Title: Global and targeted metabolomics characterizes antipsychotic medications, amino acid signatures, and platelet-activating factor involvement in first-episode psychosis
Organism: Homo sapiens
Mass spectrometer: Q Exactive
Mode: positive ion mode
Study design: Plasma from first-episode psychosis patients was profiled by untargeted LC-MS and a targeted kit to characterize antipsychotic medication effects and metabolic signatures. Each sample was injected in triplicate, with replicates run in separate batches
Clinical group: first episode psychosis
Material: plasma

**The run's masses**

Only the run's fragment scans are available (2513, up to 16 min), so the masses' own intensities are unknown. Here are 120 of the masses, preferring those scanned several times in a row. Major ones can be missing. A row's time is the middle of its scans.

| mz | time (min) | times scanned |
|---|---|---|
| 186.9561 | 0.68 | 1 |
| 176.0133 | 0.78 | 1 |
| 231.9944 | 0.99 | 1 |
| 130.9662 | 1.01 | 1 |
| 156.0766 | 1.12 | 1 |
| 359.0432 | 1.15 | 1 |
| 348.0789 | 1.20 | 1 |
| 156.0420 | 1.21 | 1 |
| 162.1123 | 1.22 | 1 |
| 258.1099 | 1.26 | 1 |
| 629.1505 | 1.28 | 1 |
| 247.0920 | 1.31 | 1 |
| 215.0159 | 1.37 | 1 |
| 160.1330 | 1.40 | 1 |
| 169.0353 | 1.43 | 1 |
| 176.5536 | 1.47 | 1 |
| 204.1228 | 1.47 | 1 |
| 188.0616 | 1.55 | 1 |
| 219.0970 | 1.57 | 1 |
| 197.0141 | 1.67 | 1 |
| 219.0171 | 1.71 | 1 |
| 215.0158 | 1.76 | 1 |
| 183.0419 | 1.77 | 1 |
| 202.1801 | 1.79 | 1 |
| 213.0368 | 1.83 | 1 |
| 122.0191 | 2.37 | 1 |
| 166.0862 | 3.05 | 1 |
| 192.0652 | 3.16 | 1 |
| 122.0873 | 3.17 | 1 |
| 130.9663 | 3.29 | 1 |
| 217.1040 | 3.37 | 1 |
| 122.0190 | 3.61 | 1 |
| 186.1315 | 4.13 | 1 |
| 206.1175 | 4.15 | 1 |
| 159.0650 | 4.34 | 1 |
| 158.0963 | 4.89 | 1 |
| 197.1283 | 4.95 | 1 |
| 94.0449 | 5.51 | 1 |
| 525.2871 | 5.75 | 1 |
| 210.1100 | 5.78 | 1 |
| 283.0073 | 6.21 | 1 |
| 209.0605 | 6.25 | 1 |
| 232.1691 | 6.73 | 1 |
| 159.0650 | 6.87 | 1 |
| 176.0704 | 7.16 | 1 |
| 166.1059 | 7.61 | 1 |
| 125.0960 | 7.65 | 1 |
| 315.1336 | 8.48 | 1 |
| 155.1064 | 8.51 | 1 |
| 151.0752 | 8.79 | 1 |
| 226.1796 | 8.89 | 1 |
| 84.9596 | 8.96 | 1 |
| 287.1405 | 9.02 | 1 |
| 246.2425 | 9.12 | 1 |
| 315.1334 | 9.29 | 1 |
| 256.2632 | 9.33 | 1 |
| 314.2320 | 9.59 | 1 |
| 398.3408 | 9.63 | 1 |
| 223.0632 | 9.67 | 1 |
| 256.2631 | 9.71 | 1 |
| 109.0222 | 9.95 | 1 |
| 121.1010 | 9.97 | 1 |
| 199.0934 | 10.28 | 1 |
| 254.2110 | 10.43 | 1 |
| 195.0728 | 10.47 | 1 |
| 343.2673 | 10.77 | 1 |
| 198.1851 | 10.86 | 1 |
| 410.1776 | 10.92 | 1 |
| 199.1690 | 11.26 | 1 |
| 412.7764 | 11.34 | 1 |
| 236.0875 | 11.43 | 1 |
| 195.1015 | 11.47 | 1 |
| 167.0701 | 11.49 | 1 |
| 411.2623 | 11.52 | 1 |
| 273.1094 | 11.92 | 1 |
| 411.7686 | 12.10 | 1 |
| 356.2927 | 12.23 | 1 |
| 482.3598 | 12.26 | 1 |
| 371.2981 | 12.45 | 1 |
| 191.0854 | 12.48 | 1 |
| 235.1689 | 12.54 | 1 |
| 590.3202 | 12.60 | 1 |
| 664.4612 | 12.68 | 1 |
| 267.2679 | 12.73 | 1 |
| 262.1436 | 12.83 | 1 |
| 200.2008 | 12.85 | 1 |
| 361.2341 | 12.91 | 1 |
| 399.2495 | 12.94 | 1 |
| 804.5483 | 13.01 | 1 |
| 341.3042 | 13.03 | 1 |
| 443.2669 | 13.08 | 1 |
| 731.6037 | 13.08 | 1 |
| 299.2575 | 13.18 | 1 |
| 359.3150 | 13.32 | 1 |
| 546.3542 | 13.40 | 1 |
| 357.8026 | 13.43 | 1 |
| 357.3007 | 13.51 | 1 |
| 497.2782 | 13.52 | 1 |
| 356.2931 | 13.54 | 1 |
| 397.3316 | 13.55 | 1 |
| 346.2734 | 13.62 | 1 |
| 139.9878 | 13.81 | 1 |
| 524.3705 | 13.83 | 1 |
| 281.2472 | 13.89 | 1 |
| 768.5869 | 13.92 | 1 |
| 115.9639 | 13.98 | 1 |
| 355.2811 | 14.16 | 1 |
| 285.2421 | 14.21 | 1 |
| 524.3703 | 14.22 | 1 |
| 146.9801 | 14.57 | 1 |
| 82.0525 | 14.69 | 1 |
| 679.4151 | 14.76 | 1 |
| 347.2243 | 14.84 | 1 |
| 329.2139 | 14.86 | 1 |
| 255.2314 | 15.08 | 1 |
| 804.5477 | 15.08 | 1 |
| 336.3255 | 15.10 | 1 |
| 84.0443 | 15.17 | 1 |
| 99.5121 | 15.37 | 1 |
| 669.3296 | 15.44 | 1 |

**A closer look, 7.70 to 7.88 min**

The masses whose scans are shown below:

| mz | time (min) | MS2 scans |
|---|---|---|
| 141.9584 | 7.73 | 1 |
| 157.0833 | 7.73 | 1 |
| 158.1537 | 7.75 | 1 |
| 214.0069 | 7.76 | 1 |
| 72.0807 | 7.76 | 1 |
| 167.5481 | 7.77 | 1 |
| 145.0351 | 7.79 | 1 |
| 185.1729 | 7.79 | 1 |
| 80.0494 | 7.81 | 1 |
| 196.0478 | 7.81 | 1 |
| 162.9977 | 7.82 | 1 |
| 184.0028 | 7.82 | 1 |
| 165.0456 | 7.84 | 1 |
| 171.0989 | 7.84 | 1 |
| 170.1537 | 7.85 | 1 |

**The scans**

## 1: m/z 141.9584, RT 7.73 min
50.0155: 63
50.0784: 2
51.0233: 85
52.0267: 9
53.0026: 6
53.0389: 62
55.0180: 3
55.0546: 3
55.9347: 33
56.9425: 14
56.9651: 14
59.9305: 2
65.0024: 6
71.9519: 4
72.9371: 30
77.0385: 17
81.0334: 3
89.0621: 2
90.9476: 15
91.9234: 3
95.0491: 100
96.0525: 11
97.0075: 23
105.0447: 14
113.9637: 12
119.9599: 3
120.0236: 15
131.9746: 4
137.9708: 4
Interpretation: Likely iron adduct ion: FeC3H4NO2+.

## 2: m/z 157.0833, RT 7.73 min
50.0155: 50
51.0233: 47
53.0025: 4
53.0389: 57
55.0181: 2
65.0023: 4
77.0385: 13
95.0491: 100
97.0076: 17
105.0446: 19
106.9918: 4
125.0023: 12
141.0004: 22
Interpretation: Ion formula probably C6H14NaO3+. This spectrum alone may not be enough to confirm it.

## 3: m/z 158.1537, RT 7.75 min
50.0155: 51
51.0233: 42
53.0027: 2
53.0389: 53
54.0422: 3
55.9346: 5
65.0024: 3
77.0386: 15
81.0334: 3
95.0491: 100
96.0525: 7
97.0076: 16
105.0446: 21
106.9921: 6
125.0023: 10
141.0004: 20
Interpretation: Ion formula probably C9H20NO+. This spectrum alone may not be enough to confirm it. Some main peaks are unassigned, so the spectrum may be mixed.

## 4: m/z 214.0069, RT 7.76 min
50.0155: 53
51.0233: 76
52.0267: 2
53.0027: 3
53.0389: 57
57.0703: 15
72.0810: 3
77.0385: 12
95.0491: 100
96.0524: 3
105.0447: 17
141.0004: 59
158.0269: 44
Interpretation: Formula: undetermined. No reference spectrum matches.

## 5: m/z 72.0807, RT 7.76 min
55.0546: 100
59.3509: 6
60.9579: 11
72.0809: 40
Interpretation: Composition C4H10N+; not identified further.
Fragment ions:
  55.0546 C4H7+
  72.0809 C4H10N+ precursor

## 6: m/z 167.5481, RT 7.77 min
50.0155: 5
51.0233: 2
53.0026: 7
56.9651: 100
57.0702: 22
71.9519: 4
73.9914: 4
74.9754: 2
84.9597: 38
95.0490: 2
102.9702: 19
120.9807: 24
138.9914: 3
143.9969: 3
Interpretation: Reads as inorganic or metal-containing ion.

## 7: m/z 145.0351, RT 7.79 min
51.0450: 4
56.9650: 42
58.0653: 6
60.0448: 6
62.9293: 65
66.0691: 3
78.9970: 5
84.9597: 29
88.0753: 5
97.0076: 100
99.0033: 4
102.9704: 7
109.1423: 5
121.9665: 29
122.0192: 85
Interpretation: Formula: undetermined. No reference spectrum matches.

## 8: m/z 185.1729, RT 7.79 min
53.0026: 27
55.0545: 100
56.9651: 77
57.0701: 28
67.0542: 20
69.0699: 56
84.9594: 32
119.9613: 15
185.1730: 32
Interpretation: Ion formula probably C11H22NO+. What was isolated is the M+1 isotope of that ion.

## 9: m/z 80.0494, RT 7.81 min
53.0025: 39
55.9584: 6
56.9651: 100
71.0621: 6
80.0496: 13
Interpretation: Composition C5H6N+; not identified further. Possibly formed in the source. Some main peaks are unassigned, so the spectrum may be mixed.

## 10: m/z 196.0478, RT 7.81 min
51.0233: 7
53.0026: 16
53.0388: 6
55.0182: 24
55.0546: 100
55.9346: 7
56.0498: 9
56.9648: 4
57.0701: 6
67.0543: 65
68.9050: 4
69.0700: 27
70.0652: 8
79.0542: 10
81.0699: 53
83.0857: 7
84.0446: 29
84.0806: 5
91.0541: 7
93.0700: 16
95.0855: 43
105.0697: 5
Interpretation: Low-mass fragments fit 91.0541 C7H7+, 84.0446 C4H6NO+, 56.0498 C3H6N+, 55.0182 C3H3O+, 53.0388 C4H5+, 51.0233 C4H3+. Often a marker: 84.0446 (glutamate or glutamine fragment); isomers are possible. Formula: undetermined. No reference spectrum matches.

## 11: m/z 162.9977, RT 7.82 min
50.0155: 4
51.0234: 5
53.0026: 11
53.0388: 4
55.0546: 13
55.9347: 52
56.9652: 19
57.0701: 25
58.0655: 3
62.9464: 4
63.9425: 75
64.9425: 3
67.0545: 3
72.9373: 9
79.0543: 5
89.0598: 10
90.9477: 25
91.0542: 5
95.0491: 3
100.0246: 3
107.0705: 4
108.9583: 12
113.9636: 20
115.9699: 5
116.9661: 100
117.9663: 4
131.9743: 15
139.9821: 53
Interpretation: Reads as inorganic or metal-containing ion.

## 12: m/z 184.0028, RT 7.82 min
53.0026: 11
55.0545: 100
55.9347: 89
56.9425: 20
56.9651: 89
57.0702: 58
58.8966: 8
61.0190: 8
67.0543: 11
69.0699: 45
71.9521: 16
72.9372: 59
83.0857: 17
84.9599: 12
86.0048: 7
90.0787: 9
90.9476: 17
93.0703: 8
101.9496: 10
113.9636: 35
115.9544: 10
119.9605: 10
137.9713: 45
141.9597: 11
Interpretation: Reads as inorganic or metal-containing ion.

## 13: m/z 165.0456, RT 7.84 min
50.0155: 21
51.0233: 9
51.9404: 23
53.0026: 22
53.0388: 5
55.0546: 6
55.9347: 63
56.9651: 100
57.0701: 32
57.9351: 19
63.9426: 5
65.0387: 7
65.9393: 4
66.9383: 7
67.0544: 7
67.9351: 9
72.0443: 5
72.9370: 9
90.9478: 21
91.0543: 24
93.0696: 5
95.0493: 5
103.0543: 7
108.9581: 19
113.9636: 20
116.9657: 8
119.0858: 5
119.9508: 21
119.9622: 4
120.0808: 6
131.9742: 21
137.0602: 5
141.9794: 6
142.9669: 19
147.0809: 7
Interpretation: Low-mass fragments fit 103.0543 C8H7+, 91.0543 C7H7+, 72.0443 C3H6NO+, 65.0387 C5H5+, 53.0388 C4H5+, 51.0233 C4H3+. Often a marker: 91.0543 (benzyl or tropylium); isomers are possible. Formula: undetermined. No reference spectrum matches.

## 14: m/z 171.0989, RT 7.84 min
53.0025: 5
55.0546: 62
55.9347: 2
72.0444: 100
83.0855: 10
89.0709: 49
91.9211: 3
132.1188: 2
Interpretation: Formula: undetermined. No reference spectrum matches.

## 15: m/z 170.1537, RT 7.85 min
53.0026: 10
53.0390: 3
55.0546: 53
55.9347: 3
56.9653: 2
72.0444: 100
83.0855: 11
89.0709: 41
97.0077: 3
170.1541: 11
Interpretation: Ion C10H20NO+, likely [M+H]+ of C10H19NO; structure open.
Fragment ions:
  53.0026 C3HO+
  55.0546 C4H7+
  72.0444 C3H6NO+
  83.0855 C6H11+
  170.1541 C10H20NO+ precursor

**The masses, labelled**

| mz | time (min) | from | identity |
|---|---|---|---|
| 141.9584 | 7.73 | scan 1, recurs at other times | probably an iron adduct ion (perhaps background, or a peak's tail) |
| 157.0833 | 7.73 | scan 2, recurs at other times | tentatively C6H14NaO3+ (perhaps background, or a peak's tail) |
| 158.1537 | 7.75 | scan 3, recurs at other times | tentatively C9H20NO+ (the spectrum may be mixed) (perhaps background, or a peak's tail) |
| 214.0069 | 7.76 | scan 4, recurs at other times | unknown (perhaps background, or a peak's tail) |
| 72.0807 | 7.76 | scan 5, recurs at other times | C4H10N+ (perhaps background, or a peak's tail) |
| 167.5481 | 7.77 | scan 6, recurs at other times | probably an inorganic or metal-containing ion (perhaps background, or a peak's tail) |
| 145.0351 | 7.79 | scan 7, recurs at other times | unknown (perhaps background, or a peak's tail) |
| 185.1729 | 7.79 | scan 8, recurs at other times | perhaps an isotope peak of C11H22NO+ (perhaps background, or a peak's tail) |
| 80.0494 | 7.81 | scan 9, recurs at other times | probably C5H6N+ (the spectrum may be mixed) (perhaps background, or a peak's tail) |
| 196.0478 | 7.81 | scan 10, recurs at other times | unknown (perhaps background, or a peak's tail) |
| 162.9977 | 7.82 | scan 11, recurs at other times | probably an inorganic or metal-containing ion (perhaps background, or a peak's tail) |
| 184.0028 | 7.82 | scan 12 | probably an inorganic or metal-containing ion |
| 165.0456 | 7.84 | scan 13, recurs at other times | unknown (perhaps background, or a peak's tail) |
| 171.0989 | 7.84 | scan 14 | unknown |
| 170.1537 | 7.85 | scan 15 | probably C10H19NO [M+H]+ |